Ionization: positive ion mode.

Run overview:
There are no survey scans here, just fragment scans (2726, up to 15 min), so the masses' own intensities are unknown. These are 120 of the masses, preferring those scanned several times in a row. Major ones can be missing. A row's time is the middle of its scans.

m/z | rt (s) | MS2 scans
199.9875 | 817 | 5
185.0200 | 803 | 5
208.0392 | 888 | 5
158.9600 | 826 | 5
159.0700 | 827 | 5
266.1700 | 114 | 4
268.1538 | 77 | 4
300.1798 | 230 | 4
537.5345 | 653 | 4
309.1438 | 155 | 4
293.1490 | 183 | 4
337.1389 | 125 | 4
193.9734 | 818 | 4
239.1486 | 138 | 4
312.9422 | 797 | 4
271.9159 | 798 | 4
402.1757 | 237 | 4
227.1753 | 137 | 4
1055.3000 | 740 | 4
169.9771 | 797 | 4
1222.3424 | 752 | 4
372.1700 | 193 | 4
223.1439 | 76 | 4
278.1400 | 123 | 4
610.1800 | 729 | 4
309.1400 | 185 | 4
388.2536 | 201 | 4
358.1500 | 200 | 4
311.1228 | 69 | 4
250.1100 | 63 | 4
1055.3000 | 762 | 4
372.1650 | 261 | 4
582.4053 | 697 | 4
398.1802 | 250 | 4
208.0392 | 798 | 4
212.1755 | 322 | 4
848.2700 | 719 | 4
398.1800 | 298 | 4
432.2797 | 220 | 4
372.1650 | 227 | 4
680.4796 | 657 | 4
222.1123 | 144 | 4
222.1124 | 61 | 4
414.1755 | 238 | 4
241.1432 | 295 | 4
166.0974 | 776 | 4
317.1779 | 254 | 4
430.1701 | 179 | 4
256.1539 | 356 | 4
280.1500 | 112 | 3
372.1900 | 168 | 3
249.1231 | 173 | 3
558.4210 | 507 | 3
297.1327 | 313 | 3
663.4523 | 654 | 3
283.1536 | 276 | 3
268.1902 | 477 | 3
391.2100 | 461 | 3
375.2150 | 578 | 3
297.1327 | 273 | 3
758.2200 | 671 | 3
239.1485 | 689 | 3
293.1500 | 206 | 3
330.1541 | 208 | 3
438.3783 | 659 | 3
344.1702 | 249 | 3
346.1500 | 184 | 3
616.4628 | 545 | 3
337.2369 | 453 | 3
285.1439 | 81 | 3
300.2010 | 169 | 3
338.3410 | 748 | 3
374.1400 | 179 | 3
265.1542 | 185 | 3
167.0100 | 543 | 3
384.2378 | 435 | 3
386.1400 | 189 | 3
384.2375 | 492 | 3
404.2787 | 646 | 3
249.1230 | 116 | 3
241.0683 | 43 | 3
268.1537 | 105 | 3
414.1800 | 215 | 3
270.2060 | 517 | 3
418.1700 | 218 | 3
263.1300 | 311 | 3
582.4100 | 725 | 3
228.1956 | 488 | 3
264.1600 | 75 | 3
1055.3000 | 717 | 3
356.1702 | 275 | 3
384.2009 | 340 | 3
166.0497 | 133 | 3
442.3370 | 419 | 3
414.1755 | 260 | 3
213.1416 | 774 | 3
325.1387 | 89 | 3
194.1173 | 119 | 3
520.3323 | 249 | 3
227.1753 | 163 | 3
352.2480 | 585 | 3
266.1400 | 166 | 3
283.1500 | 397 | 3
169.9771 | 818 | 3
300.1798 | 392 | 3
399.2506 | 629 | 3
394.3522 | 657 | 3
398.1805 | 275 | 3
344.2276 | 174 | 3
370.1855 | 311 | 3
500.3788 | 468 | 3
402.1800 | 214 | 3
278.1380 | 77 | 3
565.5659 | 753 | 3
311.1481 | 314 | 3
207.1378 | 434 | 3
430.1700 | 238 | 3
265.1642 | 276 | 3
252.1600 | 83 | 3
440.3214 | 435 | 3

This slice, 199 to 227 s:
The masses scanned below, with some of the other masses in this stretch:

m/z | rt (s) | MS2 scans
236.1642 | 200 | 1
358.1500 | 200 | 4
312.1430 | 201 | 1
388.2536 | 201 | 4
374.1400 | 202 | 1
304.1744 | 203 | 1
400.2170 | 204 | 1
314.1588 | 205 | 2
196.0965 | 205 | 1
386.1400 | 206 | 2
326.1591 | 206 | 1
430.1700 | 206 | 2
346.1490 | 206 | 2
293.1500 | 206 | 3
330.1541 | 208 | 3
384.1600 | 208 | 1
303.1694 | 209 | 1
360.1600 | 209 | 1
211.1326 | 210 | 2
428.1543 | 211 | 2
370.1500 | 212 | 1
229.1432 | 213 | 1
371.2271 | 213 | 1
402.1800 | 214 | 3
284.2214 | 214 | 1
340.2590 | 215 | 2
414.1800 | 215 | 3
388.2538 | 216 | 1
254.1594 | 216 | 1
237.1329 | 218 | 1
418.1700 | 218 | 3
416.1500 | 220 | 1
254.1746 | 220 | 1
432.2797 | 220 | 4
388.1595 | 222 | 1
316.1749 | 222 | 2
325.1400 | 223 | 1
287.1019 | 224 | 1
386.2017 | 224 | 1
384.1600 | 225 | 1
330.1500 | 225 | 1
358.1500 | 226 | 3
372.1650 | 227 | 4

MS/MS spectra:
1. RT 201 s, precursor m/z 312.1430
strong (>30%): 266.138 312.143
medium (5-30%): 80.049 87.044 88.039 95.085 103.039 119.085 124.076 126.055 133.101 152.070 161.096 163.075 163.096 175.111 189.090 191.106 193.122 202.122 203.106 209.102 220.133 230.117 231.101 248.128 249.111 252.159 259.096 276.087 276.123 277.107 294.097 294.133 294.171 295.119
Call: C15H22NO6+; most likely C15H21NO6 as [M+H]+. No structure assigned. Confidence 0.97.
Chance of each structure for C15H21NO6 [M+H]+: 0.11 Domoic acid, CC(=CC=CC(C)C(=O)O)C1CNC(C(=O)O)C1CC(=O)O | 0.89 other
Peak formulas, by exact mass: 80.049: C5H6N+ | 87.044: C4H7O2+ | 88.039: C3H6NO2+ | 95.085: C7H11+ | 103.039: C4H7O3+ | 119.085: C9H11+ | 124.076: C7H10NO+ | 126.055: C6H8NO2+ | 152.070: C8H10NO2+ | 161.096: C11H13O+ | 163.075: C10H11O2+ | 163.096: C7H15O4+ | 175.111: C12H15O+ | 189.090: C12H13O2+ | 191.106: C12H15O2+ | 193.122: C12H17O2+ | 202.122: C13H16NO+ | 203.106: C13H15O2+ | 209.102: C8H17O6+ | 220.133: C13H18NO2+ loss of C2H4O4 | 230.117: C14H16NO2+ | 231.101: C14H15O3+ | 248.128: C14H18NO3+ loss of CH2O2 + H2O | 249.111: C14H17O4+ loss of CH5NO2 | 259.096: C15H15O4+ loss of 2 H2O + NH3 | 266.138: C14H20NO4+ loss of CH2O2 | 276.123: C15H18NO4+ loss of 2 H2O | 277.107: C15H17O5+ loss of H2O + NH3 | 294.133: C15H20NO5+ loss of H2O | 312.143: C15H22NO6+ (precursor)

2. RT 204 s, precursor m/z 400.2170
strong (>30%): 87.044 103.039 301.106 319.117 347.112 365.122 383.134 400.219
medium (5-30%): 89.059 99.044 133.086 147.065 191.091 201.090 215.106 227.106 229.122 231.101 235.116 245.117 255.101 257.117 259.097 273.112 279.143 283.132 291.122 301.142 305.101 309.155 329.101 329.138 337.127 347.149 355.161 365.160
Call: C16H34NO10+; most likely C16H30O10 as [M+NH4]+. No structure assigned. Some main peaks are unassigned, so the spectrum may be mixed.

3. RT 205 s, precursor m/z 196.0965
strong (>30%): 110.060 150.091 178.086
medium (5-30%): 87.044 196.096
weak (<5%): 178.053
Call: The ion is C10H14NO3+. Confidence 0.99.
Chance of each structure for C10H13NO3 [M+H]+: 0.31 4-(4-methyl-2-oxo-1-pyridinyl)butanoic acid, Cc1ccn(CCCC(=O)O)c(=O)c1 | 0.08 4-(2-methyl-6-oxo-1-pyridinyl)butanoic acid, Cc1cccc(=O)n1CCCC(=O)O | 0.08 4-(5-methyl-2-oxo-1-pyridinyl)butanoic acid, Cc1ccc(=O)n(CCCC(=O)O)c1 | 0.08 4-(3-methyl-2-oxo-1-pyridinyl)butanoic acid, Cc1cccn(CCCC(=O)O)c1=O | 0.45 other
Peak formulas, by exact mass: 87.044: C4H7O2+ | 110.060: C6H8NO+ loss of C4H6O2 | 150.091: C9H12NO+ loss of CH2O2 | 178.086: C10H12NO2+ loss of H2O | 196.096: C10H14NO3+ (precursor)

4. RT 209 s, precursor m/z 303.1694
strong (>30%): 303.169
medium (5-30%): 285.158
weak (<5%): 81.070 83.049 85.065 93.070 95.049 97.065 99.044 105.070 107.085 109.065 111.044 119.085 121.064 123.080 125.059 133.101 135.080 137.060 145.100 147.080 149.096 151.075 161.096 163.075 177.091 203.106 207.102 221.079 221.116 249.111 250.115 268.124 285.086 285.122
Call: Losses from the precursor: H2O to 285.158. Ranked ion formulas (unconfirmed): C17H23N2O3+ 0.89. If right, neutral C17H22N2O3, [M+H]+. Assuming C17H23N2O3+: fragments: 285.158 C17H21N2O2+, 221.116 C13H17O3+, 207.102 C12H15O3+, 203.106 C13H15O2+, 177.091 C11H13O2+, 163.075 C10H11O2+, 161.096 C11H13O+, 151.075 C9H11O2+, 149.096 C10H13O+, 147.080 C10H11O+, 137.060 C8H9O2+, 125.059 C7H9O2+, 121.064 C8H9O+, 119.085 C9H11+, 111.044 C6H7O2+, 109.065 C7H9O+, 107.085 C8H11+, 105.070 C8H9+, 99.044 C5H7O2+, 97.065 C6H9O+, 95.049 C6H7O+, 93.070 C7H9+, 85.065 C5H9O+, 83.049 C5H7O+, 81.070 C6H9+. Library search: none.

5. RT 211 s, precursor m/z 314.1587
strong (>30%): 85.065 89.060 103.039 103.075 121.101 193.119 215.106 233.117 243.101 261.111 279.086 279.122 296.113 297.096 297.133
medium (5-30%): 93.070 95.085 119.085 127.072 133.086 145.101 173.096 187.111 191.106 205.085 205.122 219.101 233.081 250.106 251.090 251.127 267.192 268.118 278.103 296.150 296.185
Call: Best ion formula, uncertain: C15H24NO6+. Confidence 0.81.
Peak formulas, by exact mass: 85.065: C5H9O+ | 89.060: C4H9O2+ | 93.070: C7H9+ | 95.085: C7H11+ | 103.039: C4H7O3+ | 103.075: C5H11O2+ | 119.085: C9H11+ | 173.096: C12H13O+ | 187.111: C13H15O+ | 191.106: C12H15O2+ | 205.085: C12H13O3+ | 205.122: C13H17O2+ | 215.106: C14H15O2+ | 219.101: C13H15O3+ | 233.081: C13H13O4+ | 233.117: C14H17O3+ | 243.101: C15H15O3+ | 250.106: C13H16NO4+ | 251.090: C13H15O5+ | 251.127: C14H19O4+ loss of CH5NO2 | 261.111: C15H17O4+ loss of 2 H2O + NH3 | 268.118: C13H18NO5+ loss of C2H6O | 279.122: C15H19O5+ loss of H2O + NH3 | 296.150: C15H22NO5+ loss of H2O | 297.133: C15H21O6+ loss of NH3

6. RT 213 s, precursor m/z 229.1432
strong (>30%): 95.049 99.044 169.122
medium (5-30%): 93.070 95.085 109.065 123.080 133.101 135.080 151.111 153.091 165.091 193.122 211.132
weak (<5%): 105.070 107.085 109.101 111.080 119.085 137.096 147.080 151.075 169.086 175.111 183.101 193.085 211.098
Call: C12H21O4+; most likely C12H20O4 as [M+H]+. No structure assigned. Confidence 0.96.
Peak formulas, by exact mass: 93.070: C7H9+ | 95.049: C6H7O+ | 95.085: C7H11+ | 99.044: C5H7O2+ | 107.085: C8H11+ | 109.065: C7H9O+ | 111.080: C7H11O+ | 151.111: C10H15O+ loss of C2H6O3 | 153.091: C9H13O2+ loss of C3H8O2 | 165.091: C10H13O2+ | 169.122: C10H17O2+ loss of C2H4O2 | 175.111: C12H15O+ loss of 3 H2O | 193.122: C12H17O2+ loss of 2 H2O | 211.132: C12H19O3+ loss of H2O

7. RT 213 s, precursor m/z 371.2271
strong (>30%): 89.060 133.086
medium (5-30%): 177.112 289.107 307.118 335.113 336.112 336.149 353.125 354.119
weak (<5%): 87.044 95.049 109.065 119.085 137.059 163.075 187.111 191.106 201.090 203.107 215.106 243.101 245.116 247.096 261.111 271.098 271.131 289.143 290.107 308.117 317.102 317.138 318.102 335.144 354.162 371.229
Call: Tentatively Octaethylene glycol, OCCOCCOCCOCCOCCOCCOCCOCCO (C16H34O9, [M+H]+). Confidence 0.64.
Chance of each structure for C16H34O9 [M+H]+: 0.64 Octaethylene glycol, OCCOCCOCCOCCOCCOCCOCCOCCO | 0.36 other
Peak formulas, by exact mass: 87.044: C4H7O2+ | 89.060: C4H9O2+ | 109.065: C7H9O+ | 177.112: C8H17O4+ | 201.090: C13H13O2+ | 371.229: C16H35O9+ (precursor)

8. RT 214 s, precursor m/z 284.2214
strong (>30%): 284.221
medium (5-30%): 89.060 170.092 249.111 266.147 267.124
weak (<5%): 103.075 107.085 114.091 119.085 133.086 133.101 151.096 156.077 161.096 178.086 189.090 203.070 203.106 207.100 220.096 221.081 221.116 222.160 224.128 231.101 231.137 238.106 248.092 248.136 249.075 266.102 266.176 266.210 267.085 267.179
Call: Best ion formula, uncertain: C16H30NO3+. A better scan would help confirm this.

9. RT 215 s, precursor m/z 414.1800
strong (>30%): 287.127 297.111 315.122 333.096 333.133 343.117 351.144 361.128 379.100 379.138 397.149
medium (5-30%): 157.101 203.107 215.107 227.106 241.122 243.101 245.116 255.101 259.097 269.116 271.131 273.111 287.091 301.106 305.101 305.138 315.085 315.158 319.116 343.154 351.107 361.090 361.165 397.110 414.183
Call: Reads as metal adduct ion. Confidence 0.75.

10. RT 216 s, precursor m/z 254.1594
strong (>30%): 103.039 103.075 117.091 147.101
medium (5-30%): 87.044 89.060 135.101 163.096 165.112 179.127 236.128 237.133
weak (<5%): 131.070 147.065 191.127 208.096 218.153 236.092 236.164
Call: C10H24NO6+; most likely C10H20O6 as [M+NH4]+. No structure assigned. Confidence 0.99.
Peak formulas, by exact mass: 87.044: C4H7O2+ | 89.060: C4H9O2+ | 103.039: C4H7O3+ | 103.075: C5H11O2+ | 117.091: C6H13O2+ | 131.070: C6H11O3+ | 135.101: C6H15O3+ | 147.101: C7H15O3+ | 163.096: C7H15O4+ loss of C3H9NO2 | 165.112: C7H17O4+ loss of C3H7NO2 | 179.127: C8H19O4+ loss of C2H5NO2 | 237.133: C10H21O6+ loss of NH3

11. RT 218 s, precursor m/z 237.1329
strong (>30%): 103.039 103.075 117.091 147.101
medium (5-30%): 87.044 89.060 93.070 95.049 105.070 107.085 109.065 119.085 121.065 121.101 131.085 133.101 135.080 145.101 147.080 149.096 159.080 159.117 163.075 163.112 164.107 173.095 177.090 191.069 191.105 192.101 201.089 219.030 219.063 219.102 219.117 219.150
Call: Elutes with scan 10, and the two masses fit one molecule, C10H20O6, as [M+NH4]+ there and [M+H]+ here. So this ion is probably C10H21O6+.
Peak formulas, by exact mass: 87.044: C4H7O2+ | 89.060: C4H9O2+ | 93.070: C7H9+ | 95.049: C6H7O+ | 103.039: C4H7O3+ | 103.075: C5H11O2+ | 105.070: C8H9+ | 107.085: C8H11+ | 109.065: C7H9O+ | 117.091: C6H13O2+ | 119.085: C9H11+ | 121.065: C8H9O+ | 147.080: C10H11O+ | 147.101: C7H15O3+ loss of C3H6O3

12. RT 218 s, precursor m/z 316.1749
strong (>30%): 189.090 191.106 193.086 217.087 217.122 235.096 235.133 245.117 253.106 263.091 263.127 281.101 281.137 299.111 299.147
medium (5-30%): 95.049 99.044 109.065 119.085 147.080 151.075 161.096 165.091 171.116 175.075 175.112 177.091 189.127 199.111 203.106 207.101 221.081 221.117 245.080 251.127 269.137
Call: C15H26NO6+; most likely C15H22O6 as [M+NH4]+. No structure assigned. Confidence 0.97.
Peak formulas, by exact mass: 95.049: C6H7O+ | 99.044: C5H7O2+ | 109.065: C7H9O+ | 119.085: C9H11+ | 147.080: C10H11O+ | 151.075: C9H11O2+ | 161.096: C11H13O+ | 165.091: C10H13O2+ | 171.116: C13H15+ | 175.112: C12H15O+ | 189.090: C12H13O2+ | 189.127: C13H17O+ | 191.106: C12H15O2+ | 199.111: C14H15O+ | 203.106: C13H15O2+ | 207.101: C12H15O3+ | 217.122: C14H17O2+ | 221.081: C12H13O4+ | 221.117: C13H17O3+ | 235.096: C13H15O4+ | 235.133: C14H19O3+ | 245.117: C15H17O3+ | 251.127: C14H19O4+ | 253.106: C13H17O5+ | 263.127: C15H19O4+ loss of 2 H2O + NH3 | 269.137: C14H21O5+ loss of CH5NO | 281.137: C15H21O5+ loss of H2O + NH3 | 299.147: C15H23O6+ loss of NH3

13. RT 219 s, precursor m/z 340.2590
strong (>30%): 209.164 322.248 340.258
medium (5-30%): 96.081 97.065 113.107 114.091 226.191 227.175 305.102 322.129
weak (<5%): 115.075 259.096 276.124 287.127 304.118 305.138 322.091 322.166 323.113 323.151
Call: Tentatively O=C1CCCCCNC(=O)CCCCCNC(=O)CCCCCN1 (C18H33N3O3, [M+H]+). Confidence 0.69.
Chance of each structure: 0.69 O=C1CCCCCNC(=O)CCCCCNC(=O)CCCCCN1 as [M+H]+ | 0.03 6-[6-(6-aminohexanoylamino)hexanoylamino]hexanoic acid, NCCCCCC(=O)NCCCCCC(=O)NCCCCCC(=O)O as [M+H-H2O]+ | 0.28 other
Peak formulas, by exact mass: 96.081: C6H10N+ | 97.065: C6H9O+ | 113.107: C6H13N2+ | 114.091: C6H12NO+ | 209.164: C12H21N2O+ | 226.191: C12H24N3O+ | 227.175: C12H23N2O2+ | 322.248: C18H32N3O2+ loss of H2O | 340.258: C18H34N3O3+ (precursor)

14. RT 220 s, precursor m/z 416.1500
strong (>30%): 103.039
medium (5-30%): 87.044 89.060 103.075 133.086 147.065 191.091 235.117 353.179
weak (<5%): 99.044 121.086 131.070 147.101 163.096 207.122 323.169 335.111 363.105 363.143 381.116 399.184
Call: Small ions: 147.065 C6H11O4+, 103.075 C5H11O2+, 103.039 C4H7O3+, 89.060 C4H9O2+, 87.044 C4H7O2+. Ranked ion formulas (unconfirmed): C13H26N3O12+ 0.39. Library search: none.

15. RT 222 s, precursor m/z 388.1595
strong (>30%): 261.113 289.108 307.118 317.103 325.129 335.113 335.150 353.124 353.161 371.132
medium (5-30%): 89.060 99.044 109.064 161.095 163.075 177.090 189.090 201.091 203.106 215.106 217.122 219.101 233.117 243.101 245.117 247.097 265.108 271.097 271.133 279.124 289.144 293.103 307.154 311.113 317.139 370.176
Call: C17H26NO9+; most likely C17H22O9 as [M+NH4]+. No structure assigned.

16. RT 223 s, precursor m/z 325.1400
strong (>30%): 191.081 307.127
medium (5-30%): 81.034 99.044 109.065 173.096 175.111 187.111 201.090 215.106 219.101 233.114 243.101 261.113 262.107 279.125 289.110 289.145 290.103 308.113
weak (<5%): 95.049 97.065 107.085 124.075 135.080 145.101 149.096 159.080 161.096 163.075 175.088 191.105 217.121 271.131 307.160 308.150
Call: Likely Quinoxalinedione + 2Methyl +, Cc1cc2[nH]c(=O)c(=O)n(CC(O)C(O)C(O)CO)c2cc1C or a close isomer (C15H20N2O6, [M+H]+). Confidence 0.76.
Chance of each structure for C15H20N2O6 [M+H]+: 0.27 Quinoxalinedione + 2Methyl +, Cc1cc2[nH]c(=O)c(=O)n(CC(O)C(O)C(O)CO)c2cc1C | 0.73 other
Peak formulas, by exact mass: 81.034: C5H5O+ | 95.049: C6H7O+ | 97.065: C6H9O+ | 99.044: C5H7O2+ | 107.085: C8H11+ | 109.065: C7H9O+ | 124.075: C7H10NO+ | 149.096: C10H13O+ | 159.080: C11H11O+ | 161.096: C11H13O+ | 163.075: C10H11O2+ | 173.096: C12H13O+ | 175.111: C12H15O+ | 187.111: C13H15O+ | 191.081: C10H11N2O2+ | 191.105: C12H15O2+ | 201.090: C13H13O2+ | 215.106: C14H15O2+ | 217.121: C14H17O2+ | 219.101: C13H15O3+ | 233.114: C9H17N2O5+ loss of C6H4O | 262.107: C14H16NO4+ loss of CH5NO2 | 307.127: C15H19N2O5+ loss of H2O

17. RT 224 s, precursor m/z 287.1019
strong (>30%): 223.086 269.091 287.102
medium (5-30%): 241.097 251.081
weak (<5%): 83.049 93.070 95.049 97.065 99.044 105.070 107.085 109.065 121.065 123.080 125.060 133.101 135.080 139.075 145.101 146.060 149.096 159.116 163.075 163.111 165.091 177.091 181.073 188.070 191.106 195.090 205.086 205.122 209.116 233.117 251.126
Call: C15H15N2O4+; most likely C15H14N2O4 as [M+H]+. No structure assigned. Confidence 0.79.
Peak formulas, by exact mass: 105.070: C8H9+ | 109.065: C7H9O+ | 146.060: C9H8NO+ | 177.091: C11H13O2+ | 188.070: C11H10NO2+ loss of C4H5NO2 | 205.086: C12H13O3+ loss of C3H2N2O | 223.086: C14H11N2O+ loss of CH2O2 + H2O | 241.097: C14H13N2O2+ loss of CH2O2 | 251.081: C15H11N2O2+ loss of 2 H2O | 269.091: C15H13N2O3+ loss of H2O | 287.102: C15H15N2O4+ (precursor)

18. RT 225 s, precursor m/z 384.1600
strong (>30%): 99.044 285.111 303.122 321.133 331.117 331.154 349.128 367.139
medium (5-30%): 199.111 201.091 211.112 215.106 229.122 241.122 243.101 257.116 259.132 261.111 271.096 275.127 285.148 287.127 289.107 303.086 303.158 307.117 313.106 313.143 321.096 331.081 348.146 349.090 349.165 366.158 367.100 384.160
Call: Reads as metal adduct ion. Confidence 0.69.

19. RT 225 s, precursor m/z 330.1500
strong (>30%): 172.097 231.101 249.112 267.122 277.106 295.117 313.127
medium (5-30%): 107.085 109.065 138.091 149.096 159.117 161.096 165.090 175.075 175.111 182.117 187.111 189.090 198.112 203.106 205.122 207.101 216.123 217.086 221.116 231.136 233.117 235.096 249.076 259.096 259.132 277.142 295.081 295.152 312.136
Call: Small ions: 149.096 C10H13O+, 138.091 C8H12NO+, 109.065 C7H9O+, 107.085 C8H11+. No formula scored well. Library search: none.

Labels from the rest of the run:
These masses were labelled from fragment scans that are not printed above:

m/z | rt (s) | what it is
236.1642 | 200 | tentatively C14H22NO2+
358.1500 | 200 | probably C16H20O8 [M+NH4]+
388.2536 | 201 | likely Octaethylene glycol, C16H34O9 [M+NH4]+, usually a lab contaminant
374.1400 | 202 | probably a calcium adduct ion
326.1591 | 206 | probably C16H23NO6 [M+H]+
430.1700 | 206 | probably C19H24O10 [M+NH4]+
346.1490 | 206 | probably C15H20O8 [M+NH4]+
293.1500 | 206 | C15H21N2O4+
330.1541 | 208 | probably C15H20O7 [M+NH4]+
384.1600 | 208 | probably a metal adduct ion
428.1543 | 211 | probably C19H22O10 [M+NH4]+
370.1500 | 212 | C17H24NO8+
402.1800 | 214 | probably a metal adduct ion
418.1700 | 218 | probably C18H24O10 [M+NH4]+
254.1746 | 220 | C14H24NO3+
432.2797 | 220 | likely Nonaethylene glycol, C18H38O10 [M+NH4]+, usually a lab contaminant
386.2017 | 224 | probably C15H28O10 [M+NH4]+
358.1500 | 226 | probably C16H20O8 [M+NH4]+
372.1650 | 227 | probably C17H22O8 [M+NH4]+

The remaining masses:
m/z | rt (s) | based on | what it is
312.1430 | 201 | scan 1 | probably C15H21NO6 [M+H]+
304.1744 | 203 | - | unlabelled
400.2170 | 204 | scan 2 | probably C16H30O10 [M+NH4]+ (the spectrum may be mixed)
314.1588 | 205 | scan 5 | tentatively C15H24NO6+
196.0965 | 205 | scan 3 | C10H14NO3+
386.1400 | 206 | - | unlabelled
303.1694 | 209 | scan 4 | unlabelled
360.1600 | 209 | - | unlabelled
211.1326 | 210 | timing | probably [M+H-H2O]+ of the molecule that gives 229.1432 (C12H20O4)
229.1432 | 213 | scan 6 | probably C12H20O4 [M+H]+
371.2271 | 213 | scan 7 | tentatively Octaethylene glycol, C16H34O9 [M+H]+, usually a lab contaminant
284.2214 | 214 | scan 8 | tentatively C16H30NO3+
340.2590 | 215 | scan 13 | tentatively O=C1CCCCCNC(=O)CCCCCNC(=O)CCCCCN1, C18H33N3O3 [M+H]+, usually a lab contaminant
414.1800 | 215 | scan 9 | probably a metal adduct ion
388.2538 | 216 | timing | probably [M+NH4]+ of the molecule that gives 371.2271 (tentatively Octaethylene glycol), usually a lab contaminant
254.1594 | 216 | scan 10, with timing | probably [M+NH4]+ of the molecule that gives 237.1329 (C10H20O6)
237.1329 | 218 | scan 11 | probably C10H20O6 [M+H]+
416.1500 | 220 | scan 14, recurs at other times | unlabelled (perhaps background, or a peak's tail)
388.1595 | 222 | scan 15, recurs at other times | probably C17H22O9 [M+NH4]+ (perhaps background, or a peak's tail)
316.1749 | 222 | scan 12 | probably C15H22O6 [M+NH4]+
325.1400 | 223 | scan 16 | likely Quinoxalinedione + 2Methyl + or an isomer, C15H20N2O6 [M+H]+
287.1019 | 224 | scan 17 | probably C15H14N2O4 [M+H]+
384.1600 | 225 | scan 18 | probably a metal adduct ion
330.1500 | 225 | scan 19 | unlabelled

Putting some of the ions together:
- At 213 s, 2 masses probably come from one molecule, C12H20O4: 229.1432 [M+H]+ and 211.1326 [M+H-H2O]+.
- At 213 s, 2 masses probably come from one molecule, tentatively Octaethylene glycol (C16H34O9), usually a lab contaminant: 371.2271 [M+H]+ and 388.2538 [M+NH4]+.
- At 218 s, 2 masses probably come from one molecule, C10H20O6: 237.1329 [M+H]+ and 254.1594 [M+NH4]+.